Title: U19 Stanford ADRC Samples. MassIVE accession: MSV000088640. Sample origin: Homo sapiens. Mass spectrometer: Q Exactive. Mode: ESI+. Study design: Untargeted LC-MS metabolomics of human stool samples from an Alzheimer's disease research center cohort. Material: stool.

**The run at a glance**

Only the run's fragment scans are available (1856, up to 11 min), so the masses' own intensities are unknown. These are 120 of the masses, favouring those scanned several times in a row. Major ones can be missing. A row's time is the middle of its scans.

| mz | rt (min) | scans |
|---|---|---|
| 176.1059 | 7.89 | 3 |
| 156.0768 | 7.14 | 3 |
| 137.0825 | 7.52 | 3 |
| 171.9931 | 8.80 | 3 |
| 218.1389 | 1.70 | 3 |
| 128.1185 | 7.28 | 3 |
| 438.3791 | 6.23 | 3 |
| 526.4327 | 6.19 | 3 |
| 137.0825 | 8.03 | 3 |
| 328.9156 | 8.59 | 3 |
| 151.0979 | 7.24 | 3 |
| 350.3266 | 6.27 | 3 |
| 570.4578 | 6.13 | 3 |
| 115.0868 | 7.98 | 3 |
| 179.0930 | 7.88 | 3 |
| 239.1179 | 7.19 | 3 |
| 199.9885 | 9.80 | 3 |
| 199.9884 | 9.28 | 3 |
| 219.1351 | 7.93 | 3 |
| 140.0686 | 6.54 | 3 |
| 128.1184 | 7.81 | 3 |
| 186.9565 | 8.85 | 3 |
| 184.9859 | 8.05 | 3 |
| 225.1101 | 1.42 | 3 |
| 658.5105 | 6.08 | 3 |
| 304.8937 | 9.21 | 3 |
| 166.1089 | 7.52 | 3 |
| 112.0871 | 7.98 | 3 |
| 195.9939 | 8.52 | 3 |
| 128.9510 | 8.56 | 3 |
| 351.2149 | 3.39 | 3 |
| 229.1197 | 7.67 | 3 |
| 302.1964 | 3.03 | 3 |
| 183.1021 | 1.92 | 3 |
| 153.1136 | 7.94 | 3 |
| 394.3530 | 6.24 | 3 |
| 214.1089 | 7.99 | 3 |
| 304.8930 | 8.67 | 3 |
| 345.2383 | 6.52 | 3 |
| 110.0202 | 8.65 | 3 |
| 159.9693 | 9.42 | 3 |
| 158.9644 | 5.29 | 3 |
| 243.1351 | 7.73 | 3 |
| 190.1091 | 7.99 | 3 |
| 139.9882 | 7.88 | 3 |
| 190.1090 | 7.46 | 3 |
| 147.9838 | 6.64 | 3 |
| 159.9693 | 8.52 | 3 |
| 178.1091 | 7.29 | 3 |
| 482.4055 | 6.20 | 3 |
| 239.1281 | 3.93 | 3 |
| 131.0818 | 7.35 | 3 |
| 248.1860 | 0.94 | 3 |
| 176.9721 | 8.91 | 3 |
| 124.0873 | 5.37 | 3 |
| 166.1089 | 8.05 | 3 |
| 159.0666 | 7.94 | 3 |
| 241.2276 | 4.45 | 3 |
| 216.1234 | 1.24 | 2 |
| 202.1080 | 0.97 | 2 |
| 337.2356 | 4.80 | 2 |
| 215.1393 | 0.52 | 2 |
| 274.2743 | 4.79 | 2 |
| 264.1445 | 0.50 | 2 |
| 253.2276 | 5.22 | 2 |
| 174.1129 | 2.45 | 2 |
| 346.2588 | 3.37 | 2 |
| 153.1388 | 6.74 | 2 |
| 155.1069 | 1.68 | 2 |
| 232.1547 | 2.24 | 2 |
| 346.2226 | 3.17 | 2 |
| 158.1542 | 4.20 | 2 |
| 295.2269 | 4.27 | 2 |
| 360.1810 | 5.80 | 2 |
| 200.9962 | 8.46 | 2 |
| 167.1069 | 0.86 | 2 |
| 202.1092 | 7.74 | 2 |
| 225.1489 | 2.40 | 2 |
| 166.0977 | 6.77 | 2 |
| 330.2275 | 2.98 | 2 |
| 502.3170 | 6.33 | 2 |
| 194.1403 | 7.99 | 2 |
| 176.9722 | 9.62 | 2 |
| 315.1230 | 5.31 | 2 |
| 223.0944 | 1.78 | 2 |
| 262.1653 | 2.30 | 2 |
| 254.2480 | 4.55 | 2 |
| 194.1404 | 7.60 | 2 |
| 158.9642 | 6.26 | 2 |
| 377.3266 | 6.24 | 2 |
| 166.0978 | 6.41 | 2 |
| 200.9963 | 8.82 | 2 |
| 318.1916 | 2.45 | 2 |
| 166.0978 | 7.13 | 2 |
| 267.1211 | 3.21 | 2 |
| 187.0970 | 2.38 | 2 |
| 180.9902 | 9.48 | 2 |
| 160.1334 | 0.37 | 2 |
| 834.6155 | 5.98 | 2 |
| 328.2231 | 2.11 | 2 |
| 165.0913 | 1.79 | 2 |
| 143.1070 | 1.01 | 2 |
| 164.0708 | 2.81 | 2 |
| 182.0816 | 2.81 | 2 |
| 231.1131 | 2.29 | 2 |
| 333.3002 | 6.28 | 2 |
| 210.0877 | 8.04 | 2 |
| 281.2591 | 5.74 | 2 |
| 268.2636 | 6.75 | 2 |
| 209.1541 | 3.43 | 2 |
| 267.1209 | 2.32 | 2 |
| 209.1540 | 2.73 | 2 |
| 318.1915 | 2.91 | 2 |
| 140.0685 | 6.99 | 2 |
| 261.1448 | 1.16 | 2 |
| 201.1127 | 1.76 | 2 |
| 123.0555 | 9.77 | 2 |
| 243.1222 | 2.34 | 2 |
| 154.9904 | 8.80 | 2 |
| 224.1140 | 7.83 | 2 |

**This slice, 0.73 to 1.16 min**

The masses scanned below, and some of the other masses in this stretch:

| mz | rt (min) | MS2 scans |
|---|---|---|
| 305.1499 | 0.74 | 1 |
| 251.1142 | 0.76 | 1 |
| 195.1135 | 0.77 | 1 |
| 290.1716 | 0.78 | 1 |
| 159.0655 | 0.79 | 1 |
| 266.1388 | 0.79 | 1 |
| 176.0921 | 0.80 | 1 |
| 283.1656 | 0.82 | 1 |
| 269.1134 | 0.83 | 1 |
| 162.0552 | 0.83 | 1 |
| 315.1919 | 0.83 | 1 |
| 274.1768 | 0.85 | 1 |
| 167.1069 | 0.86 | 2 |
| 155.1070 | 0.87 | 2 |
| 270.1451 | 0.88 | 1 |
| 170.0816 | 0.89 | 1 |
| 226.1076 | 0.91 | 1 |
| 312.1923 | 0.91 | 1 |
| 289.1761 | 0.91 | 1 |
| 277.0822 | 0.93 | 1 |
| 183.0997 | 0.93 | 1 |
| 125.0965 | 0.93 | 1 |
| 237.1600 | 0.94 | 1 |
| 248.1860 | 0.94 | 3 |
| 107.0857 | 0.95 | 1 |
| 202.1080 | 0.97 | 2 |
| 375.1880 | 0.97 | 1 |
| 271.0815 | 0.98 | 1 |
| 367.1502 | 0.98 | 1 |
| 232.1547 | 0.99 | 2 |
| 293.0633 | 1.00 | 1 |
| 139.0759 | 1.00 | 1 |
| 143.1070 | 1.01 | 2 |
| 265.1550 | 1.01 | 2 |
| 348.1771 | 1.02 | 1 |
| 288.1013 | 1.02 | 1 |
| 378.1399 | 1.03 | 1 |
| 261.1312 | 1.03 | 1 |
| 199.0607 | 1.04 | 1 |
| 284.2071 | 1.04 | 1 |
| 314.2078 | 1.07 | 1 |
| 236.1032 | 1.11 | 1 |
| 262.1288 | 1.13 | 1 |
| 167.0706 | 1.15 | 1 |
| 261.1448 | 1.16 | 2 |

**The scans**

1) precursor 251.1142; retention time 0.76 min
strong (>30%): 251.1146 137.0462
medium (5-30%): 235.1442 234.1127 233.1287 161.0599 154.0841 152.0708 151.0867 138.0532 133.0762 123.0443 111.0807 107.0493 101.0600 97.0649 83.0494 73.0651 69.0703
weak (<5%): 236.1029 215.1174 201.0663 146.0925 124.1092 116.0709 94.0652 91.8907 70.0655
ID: Likely formula C11H14N4O3 ([M+H]+, ion C11H15N4O3+).
Peak formulas, by exact mass:
- 69.0703: C5H9+
- 70.0655: C4H8N+
- 73.0651: C4H9O+
- 83.0494: C5H7O+
- 94.0652: C6H8N+
- 97.0649: C6H9O+
- 101.0600: C5H9O2+
- 107.0493: C7H7O+
- 111.0807: C7H11O+
- 116.0709: C5H10NO2+
- 123.0443: C7H7O2+
- 133.0762: C8H9N2+
- 137.0462: C5H5N4O+
- 138.0532: C5H6N4O+•
- 146.0925: C5H12N3O2+
- 151.0867: C8H11N2O+
- 152.0708: C8H10NO2+
- 251.1146: C11H15N4O3+ precursor

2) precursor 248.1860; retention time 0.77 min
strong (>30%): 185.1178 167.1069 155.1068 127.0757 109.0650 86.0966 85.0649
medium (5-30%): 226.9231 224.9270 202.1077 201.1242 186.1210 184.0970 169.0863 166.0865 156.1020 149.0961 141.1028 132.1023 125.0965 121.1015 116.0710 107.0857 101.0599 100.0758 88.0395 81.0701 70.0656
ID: Ion formula C12H26NO4+; adduct and structure open.
Peak formulas, by exact mass:
- 81.0701: C6H9+
- 85.0649: C5H9O+
- 101.0599: C5H9O2+
- 107.0857: C8H11+
- 109.0650: C7H9O+
- 121.1015: C9H13+
- 125.0965: C8H13O+
- 127.0757: C7H11O2+
- 149.0961: C10H13O+
- 155.1068: C9H15O2+
- 167.1069: C10H15O2+
- 185.1178: C10H17O3+

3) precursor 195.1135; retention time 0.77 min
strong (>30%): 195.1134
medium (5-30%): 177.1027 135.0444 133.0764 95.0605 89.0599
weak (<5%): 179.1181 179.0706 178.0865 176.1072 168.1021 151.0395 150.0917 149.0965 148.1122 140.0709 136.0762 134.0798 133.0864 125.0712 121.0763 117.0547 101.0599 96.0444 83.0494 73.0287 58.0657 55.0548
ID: Likely formula C10H14N2O2 ([M+H]+, ion C10H15N2O2+).
Peak formulas, by exact mass:
- 55.0548: C4H7+
- 58.0657: C3H8N+
- 73.0287: C3H5O2+
- 83.0494: C5H7O+
- 95.0605: C5H7N2+
- 96.0444: C5H6NO+
- 101.0599: C5H9O2+
- 121.0763: C7H9N2+
- 125.0712: C6H9N2O+
- 133.0764: C8H9N2+
- 135.0444: C8H7O2+
- 136.0762: C8H10NO+
- 140.0709: C7H10NO2+
- 150.0917: C9H12NO+
- 168.1021: C9H14NO2+
- 177.1027: C10H13N2O+
- 178.0865: C10H12NO2+
- 195.1134: C10H15N2O2+ precursor
Possible structures for C10H14N2O2 [M+H]+ (probability):
- 5-(pyridin-4-ylamino)pentanoic acid, O=C(O)CCCCNc1ccncc1: 0.19
- not listed: 0.81

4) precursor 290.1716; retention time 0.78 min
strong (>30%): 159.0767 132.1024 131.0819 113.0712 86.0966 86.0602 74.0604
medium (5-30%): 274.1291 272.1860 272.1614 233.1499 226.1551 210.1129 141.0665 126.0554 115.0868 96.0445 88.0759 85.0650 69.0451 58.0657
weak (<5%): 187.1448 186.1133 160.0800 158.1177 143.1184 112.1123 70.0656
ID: Likely formula C12H23N3O5 ([M+H]+, ion C12H24N3O5+). Class: Carboxylic acids and derivatives.
Peak formulas, by exact mass:
- 58.0657: C3H8N+
- 69.0451: C3H5N2+
- 70.0656: C4H8N+
- 74.0604: C3H8NO+
- 85.0650: C5H9O+
- 86.0602: C4H8NO+
- 86.0966: C5H12N+
- 88.0759: C4H10NO+
- 96.0445: C5H6NO+
- 112.1123: C7H14N+
- 113.0712: C5H9N2O+
- 115.0868: C5H11N2O+
- 126.0554: C6H8NO2+
- 131.0819: C5H11N2O2+
- 132.1024: C6H14NO2+
- 141.0665: C6H9N2O2+
- 143.1184: C7H15N2O+
- 158.1177: C8H16NO2+
- 159.0767: C6H11N2O3+
- 186.1133: C9H16NO3+
- 187.1448: C9H19N2O2+
- 210.1129: C11H16NO3+
- 226.1551: C11H20N3O2+
- 233.1499: C10H21N2O4+
- 272.1614: C12H22N3O4+
Possible structures for C12H23N3O5 [M+H]+ (probability):
- Gly-Thr-Leu, CC(C)CC(NC(=O)C(NC(=O)CN)C(C)O)C(=O)O: 0.12
- Ser-Ala-Leu, CC(C)CC(NC(=O)C(C)NC(=O)C(N)CO)C(=O)O: 0.03
- not listed: 0.85

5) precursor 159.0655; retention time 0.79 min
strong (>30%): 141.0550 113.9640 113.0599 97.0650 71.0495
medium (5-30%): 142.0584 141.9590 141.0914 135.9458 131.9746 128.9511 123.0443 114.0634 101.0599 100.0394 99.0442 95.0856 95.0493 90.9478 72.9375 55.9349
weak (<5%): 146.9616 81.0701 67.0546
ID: Likely formula C7H10O4 ([M+H]+, ion C7H11O4+).
Peak formulas, by exact mass:
- 67.0546: C5H7+
- 71.0495: C4H7O+
- 81.0701: C6H9+
- 95.0493: C6H7O+
- 97.0650: C6H9O+
- 99.0442: C5H7O2+
- 101.0599: C5H9O2+
- 113.0599: C6H9O2+
- 123.0443: C7H7O2+
- 141.0550: C7H9O3+

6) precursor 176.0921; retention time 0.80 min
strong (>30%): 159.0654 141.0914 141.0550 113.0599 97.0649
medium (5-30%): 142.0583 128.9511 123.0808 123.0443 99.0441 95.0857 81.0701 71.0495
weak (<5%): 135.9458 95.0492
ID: Appears at about the same time as scan 5, and together they fit one molecule, C7H10O4, as [M+H]+ there and [M+NH4]+ here. That would make the ion C7H14NO4+.
Peak formulas, by exact mass:
- 71.0495: C4H7O+
- 81.0701: C6H9+
- 95.0492: C6H7O+
- 97.0649: C6H9O+
- 99.0441: C5H7O2+
- 113.0599: C6H9O2+
- 123.0443: C7H7O2+
- 141.0550: C7H9O3+
- 159.0654: C7H11O4+

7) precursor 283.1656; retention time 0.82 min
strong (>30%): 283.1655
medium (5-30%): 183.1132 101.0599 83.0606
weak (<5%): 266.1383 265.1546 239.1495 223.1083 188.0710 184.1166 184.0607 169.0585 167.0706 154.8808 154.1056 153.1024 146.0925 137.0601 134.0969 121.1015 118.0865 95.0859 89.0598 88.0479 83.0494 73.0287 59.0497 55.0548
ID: Likely formula C14H22N2O4 ([M+H]+, ion C14H23N2O4+).
Peak formulas, by exact mass:
- 55.0548: C4H7+
- 59.0497: C3H7O+
- 73.0287: C3H5O2+
- 83.0494: C5H7O+
- 83.0606: C4H7N2+
- 95.0859: C7H11+
- 101.0599: C5H9O2+
- 118.0865: C5H12NO2+
- 121.1015: C9H13+
- 134.0969: C9H12N+
- 137.0601: C8H9O2+
- 153.1024: C8H13N2O+
- 167.0706: C9H11O3+
- 183.1132: C9H15N2O2+
- 184.0607: C8H10NO4+
- 188.0710: C11H10NO2+
- 223.1083: C11H15N2O3+
- 265.1546: C14H21N2O3+
- 266.1383: C14H20NO4+
- 283.1655: C14H23N2O4+ precursor

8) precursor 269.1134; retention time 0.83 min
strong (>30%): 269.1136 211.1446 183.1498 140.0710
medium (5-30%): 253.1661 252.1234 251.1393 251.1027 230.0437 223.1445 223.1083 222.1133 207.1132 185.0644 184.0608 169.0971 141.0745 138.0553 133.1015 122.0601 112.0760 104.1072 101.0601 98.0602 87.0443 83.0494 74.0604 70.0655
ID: Likely formula C12H16N2O5 ([M+H]+, ion C12H17N2O5+). Class: Carboxylic acids and derivatives. A better scan would help confirm this.
Peak formulas, by exact mass:
- 70.0655: C4H8N+
- 74.0604: C3H8NO+
- 83.0494: C5H7O+
- 87.0443: C4H7O2+
- 98.0602: C5H8NO+
- 101.0601: C5H9O2+
- 112.0760: C6H10NO+
- 122.0601: C7H8NO+
- 133.1015: C10H13+
- 138.0553: C7H8NO2+
- 140.0710: C7H10NO2+
- 169.0971: C8H13N2O2+
- 184.0608: C8H10NO4+
- 207.1132: C11H15N2O2+
- 223.1083: C11H15N2O3+
- 251.1027: C12H15N2O4+
- 269.1136: C12H17N2O5+ precursor

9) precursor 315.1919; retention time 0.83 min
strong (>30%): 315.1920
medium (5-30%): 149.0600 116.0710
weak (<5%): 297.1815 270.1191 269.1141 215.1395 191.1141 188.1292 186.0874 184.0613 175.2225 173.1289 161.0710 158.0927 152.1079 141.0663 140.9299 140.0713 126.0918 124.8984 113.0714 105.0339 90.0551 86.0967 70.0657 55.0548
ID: Best ion formula, uncertain: C15H27N2O5+.
Peak formulas, by exact mass:
- 55.0548: C4H7+
- 70.0657: C4H8N+
- 86.0967: C5H12N+
- 90.0551: C3H8NO2+
- 105.0339: C7H5O+
- 113.0714: C5H9N2O+
- 116.0710: C5H10NO2+
- 126.0918: C7H12NO+
- 140.0713: C7H10NO2+
- 141.0663: C6H9N2O2+
- 149.0600: C9H9O2+
- 152.1079: C9H14NO+
- 161.0710: C9H9N2O+
- 173.1289: C8H17N2O2+
- 184.0613: C8H10NO4+
- 188.1292: C9H18NO3+
- 215.1395: C10H19N2O3+
- 297.1815: C15H25N2O4+
- 315.1920: C15H27N2O5+ precursor

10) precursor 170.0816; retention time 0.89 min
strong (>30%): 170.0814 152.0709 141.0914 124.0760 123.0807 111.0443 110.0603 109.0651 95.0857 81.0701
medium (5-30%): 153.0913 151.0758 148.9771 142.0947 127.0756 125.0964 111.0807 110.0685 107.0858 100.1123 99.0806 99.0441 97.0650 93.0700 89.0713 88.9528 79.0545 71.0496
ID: Losses from the precursor: H2O to 152.0709, HNCO to 127.0756, CH2O2 to 124.0760, C2H4O2 to 110.0603. Fragments with one fitting formula: 152.0709 C8H10NO2+, 127.0756 C7H11O2+, 124.0760 C7H10NO+, 123.0807 C8H11O+, 111.0807 C7H11O+, 111.0443 C6H7O2+, 110.0603 C6H8NO+, 109.0651 C7H9O+, 107.0858 C8H11+, 99.0806 C6H11O+, 99.0441 C5H7O2+, 97.0650 C6H9O+, 95.0857 C7H11+, 93.0700 C7H9+, 89.0713 C3H9N2O+, 81.0701 C6H9+, 79.0545 C6H7+, 71.0496 C4H7O+. No confident formula. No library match.

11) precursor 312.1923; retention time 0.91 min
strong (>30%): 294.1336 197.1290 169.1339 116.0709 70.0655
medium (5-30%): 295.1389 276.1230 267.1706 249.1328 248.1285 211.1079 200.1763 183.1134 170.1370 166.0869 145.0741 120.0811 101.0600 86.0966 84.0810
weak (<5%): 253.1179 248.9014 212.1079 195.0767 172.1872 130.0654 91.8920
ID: Likely formula C15H25N3O4 ([M+H]+, ion C15H26N3O4+).
Peak formulas, by exact mass:
- 70.0655: C4H8N+
- 84.0810: C5H10N+
- 86.0966: C5H12N+
- 101.0600: C5H9O2+
- 116.0709: C5H10NO2+
- 120.0811: C8H10N+
- 130.0654: C9H8N+
- 166.0869: C9H12NO2+
- 169.1339: C9H17N2O+
- 183.1134: C9H15N2O2+
- 195.0767: C9H11N2O3+
- 197.1290: C10H17N2O2+
- 200.1763: C10H22N3O+
- 211.1079: C10H15N2O3+
- 212.1079: C14H14NO+
- 248.1285: C14H18NO3+
- 253.1179: C12H17N2O4+
- 267.1706: C14H23N2O3+
Possible structures for C15H25N3O4 [M+H]+ (probability):
- Pro-Val-Pro, CC(C)C(NC(=O)C1CCCN1)C(=O)N1CCCC1C(=O)O: 0.15
- Val-pro-pro, CC(C)C(N)C(=O)N1CCCC1C(=O)N1CCCC1C(=O)O: 0.12
- not listed: 0.73

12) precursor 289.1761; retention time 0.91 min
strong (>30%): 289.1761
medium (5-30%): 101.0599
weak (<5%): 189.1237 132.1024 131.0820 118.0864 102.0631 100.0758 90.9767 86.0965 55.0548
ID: Ion formula C13H25N2O5+; adduct and structure open.
Peak formulas, by exact mass:
- 55.0548: C4H7+
- 86.0965: C5H12N+
- 100.0758: C5H10NO+
- 101.0599: C5H9O2+
- 118.0864: C5H12NO2+
- 131.0820: C5H11N2O2+
- 132.1024: C6H14NO2+
- 189.1237: C8H17N2O3+
- 289.1761: C13H25N2O5+ precursor

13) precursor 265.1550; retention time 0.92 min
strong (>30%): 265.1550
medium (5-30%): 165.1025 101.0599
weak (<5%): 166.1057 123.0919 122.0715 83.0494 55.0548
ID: Ion formula C14H21N2O3+; adduct and structure open.
Peak formulas, by exact mass:
- 55.0548: C4H7+
- 83.0494: C5H7O+
- 101.0599: C5H9O2+
- 123.0919: C7H11N2+
- 165.1025: C9H13N2O+
- 265.1550: C14H21N2O3+ precursor

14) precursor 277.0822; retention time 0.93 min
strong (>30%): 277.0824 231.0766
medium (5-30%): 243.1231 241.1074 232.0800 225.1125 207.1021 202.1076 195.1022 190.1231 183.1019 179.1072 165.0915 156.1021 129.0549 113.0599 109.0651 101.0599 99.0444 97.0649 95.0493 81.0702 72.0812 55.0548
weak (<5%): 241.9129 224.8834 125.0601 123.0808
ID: Best ion formula, uncertain: C13H13N2O5+.

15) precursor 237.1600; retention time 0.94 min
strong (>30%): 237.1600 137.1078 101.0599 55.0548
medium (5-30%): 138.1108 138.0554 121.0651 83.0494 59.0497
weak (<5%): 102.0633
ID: Ion formula C13H21N2O2+; adduct and structure open.
Peak formulas, by exact mass:
- 55.0548: C4H7+
- 59.0497: C3H7O+
- 83.0494: C5H7O+
- 101.0599: C5H9O2+
- 121.0651: C8H9O+
- 137.1078: C8H13N2+
- 138.0554: C7H8NO2+
- 237.1600: C13H21N2O2+ precursor

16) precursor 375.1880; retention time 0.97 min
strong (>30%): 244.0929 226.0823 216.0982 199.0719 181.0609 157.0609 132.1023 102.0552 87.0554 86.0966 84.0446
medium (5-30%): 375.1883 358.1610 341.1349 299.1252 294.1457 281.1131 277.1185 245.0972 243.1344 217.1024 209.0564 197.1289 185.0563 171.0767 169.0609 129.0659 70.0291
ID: Likely formula C15H26N4O7 ([M+H]+, ion C15H27N4O7+).
Peak formulas, by exact mass:
- 70.0291: C3H4NO+
- 84.0446: C4H6NO+
- 86.0966: C5H12N+
- 87.0554: C3H7N2O+
- 102.0552: C4H8NO2+
- 129.0659: C5H9N2O2+
- 132.1023: C6H14NO2+
- 157.0609: C6H9N2O3+
- 169.0609: C7H9N2O3+
- 171.0767: C7H11N2O3+
- 181.0609: C8H9N2O3+
- 185.0563: C7H9N2O4+
- 197.1289: C10H17N2O2+
- 199.0719: C8H11N2O4+
- 216.0982: C8H14N3O4+
- 226.0823: C9H12N3O4+
- 243.1344: C11H19N2O4+
- 244.0929: C9H14N3O5+
- 277.1185: C14H17N2O4+
- 281.1131: C13H17N2O5+
- 294.1457: C14H20N3O4+
- 299.1252: C13H19N2O6+
- 358.1610: C15H24N3O7+
- 375.1883: C15H27N4O7+ precursor
Possible structures for C15H26N4O7 [M+H]+ (probability):
- Asn-Glu-Ile, CCC(C)C(NC(=O)C(CCC(=O)O)NC(=O)C(N)CC(N)=O)C(=O)O: 0.07
- Asn-Glu-Leu, CC(C)CC(NC(=O)C(CCC(=O)O)NC(=O)C(N)CC(N)=O)C(=O)O: 0.06
- not listed: 0.87

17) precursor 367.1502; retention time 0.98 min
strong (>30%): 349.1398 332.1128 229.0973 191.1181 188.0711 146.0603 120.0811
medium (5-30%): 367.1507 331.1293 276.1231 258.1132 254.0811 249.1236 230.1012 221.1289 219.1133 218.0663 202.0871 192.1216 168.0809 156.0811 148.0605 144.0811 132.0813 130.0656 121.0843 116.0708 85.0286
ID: Likely formula C17H22N2O7 ([M+H]+, ion C17H23N2O7+).
Peak formulas, by exact mass:
- 85.0286: C4H5O2+
- 116.0708: C5H10NO2+
- 120.0811: C8H10N+
- 130.0656: C9H8N+
- 132.0813: C9H10N+
- 144.0811: C10H10N+
- 146.0603: C9H8NO+
- 148.0605: C5H10NO4+
- 156.0811: C11H10N+
- 168.0809: C12H10N+
- 188.0711: C11H10NO2+
- 191.1181: C11H15N2O+
- 202.0871: C12H12NO2+
- 218.0663: C8H12NO6+
- 219.1133: C12H15N2O2+
- 221.1289: C12H17N2O2+
- 229.0973: C13H13N2O2+
- 249.1236: C13H17N2O3+
- 254.0811: C15H12NO3+
- 258.1132: C15H16NO3+
- 276.1231: C15H18NO4+
- 331.1293: C17H19N2O5+
- 332.1128: C17H18NO6+
- 349.1398: C17H21N2O6+
- 367.1507: C17H23N2O7+ precursor
Possible structures for C17H22N2O7 [M+H]+ (probability):
- 1-beta-D-Glucopyranosyl-L-tryptophan, NC(Cc1cn(C2OC(CO)C(O)C(O)C2O)c2ccccc12)C(=O)O: 0.09
- Tryptophan 2-C-mannoside, NC(Cc1c(C2OC(CO)C(O)C(O)C2O)[nH]c2ccccc12)C(=O)O: 0.06
- not listed: 0.85

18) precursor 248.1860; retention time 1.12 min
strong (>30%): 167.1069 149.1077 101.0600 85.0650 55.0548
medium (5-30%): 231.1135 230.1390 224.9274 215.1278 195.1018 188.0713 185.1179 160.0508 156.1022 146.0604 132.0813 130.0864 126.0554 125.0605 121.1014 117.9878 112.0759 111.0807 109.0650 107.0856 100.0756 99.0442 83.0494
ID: Likely formula C12H22O4 ([M+NH4]+, ion C12H26NO4+). A better scan would help confirm this.
Peak formulas, by exact mass:
- 55.0548: C4H7+
- 83.0494: C5H7O+
- 85.0650: C5H9O+
- 99.0442: C5H7O2+
- 101.0600: C5H9O2+
- 107.0856: C8H11+
- 109.0650: C7H9O+
- 111.0807: C7H11O+
- 121.1014: C9H13+
- 125.0605: C7H9O2+
- 167.1069: C10H15O2+
- 185.1179: C10H17O3+

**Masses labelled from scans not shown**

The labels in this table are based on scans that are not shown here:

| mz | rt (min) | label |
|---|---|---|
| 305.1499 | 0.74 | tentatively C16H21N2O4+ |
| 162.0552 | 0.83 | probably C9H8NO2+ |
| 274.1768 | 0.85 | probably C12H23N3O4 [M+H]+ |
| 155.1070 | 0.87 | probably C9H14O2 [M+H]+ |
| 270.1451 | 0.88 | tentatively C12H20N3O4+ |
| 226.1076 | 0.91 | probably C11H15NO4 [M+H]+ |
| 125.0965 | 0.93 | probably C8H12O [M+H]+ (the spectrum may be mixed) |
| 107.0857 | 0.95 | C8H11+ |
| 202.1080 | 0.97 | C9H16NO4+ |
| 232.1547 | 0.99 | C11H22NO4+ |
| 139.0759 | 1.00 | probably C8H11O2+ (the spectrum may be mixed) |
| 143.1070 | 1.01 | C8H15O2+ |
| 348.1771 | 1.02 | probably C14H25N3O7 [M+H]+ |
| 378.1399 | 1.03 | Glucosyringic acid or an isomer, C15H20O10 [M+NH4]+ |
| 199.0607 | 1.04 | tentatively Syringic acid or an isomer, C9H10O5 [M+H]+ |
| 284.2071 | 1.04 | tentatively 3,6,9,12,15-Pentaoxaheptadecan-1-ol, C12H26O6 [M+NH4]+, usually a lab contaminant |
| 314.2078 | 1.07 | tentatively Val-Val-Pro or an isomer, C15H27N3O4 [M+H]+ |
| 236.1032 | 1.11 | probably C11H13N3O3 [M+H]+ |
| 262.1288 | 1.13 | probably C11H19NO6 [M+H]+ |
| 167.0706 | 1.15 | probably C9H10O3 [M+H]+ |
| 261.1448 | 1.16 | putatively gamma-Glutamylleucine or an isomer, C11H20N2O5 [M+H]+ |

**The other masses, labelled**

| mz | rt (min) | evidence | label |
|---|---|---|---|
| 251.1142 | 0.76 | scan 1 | probably C11H14N4O3 [M+H]+ |
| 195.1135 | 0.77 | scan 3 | probably C10H14N2O2 [M+H]+ |
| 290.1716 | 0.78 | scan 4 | probably C12H23N3O5 [M+H]+ |
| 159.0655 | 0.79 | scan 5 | probably C7H10O4 [M+H]+ |
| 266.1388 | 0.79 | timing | probably [M+H-NH3]+ of the molecule that gives 283.1656 (C14H22N2O4) |
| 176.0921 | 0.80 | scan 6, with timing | probably [M+NH4]+ of the molecule that gives 159.0655 (C7H10O4) |
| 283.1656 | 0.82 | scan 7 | probably C14H22N2O4 [M+H]+ |
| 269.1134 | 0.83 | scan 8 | probably C12H16N2O5 [M+H]+ |
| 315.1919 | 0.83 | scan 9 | tentatively C15H27N2O5+ |
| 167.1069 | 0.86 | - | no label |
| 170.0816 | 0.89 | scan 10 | no label |
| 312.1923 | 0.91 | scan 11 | probably C15H25N3O4 [M+H]+ |
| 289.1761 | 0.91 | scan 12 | C13H25N2O5+ |
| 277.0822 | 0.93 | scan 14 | tentatively C13H13N2O5+ |
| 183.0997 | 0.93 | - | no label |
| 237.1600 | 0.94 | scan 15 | C13H21N2O2+ |
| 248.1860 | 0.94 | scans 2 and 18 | probably C12H22O4 [M+NH4]+ |
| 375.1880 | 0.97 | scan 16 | probably C15H26N4O7 [M+H]+ |
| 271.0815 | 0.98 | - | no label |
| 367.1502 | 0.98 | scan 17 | probably C17H22N2O7 [M+H]+ |
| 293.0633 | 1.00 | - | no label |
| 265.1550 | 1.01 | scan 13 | C14H21N2O3+ |
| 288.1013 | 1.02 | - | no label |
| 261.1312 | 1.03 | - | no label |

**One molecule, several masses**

- At 0.79 min, 2 masses probably come from one molecule, C7H10O4: 159.0655 [M+H]+ and 176.0921 [M+NH4]+.
- At 0.82 min, 2 masses probably come from one molecule, C14H22N2O4: 283.1656 [M+H]+ and 266.1388 [M+H-NH3]+.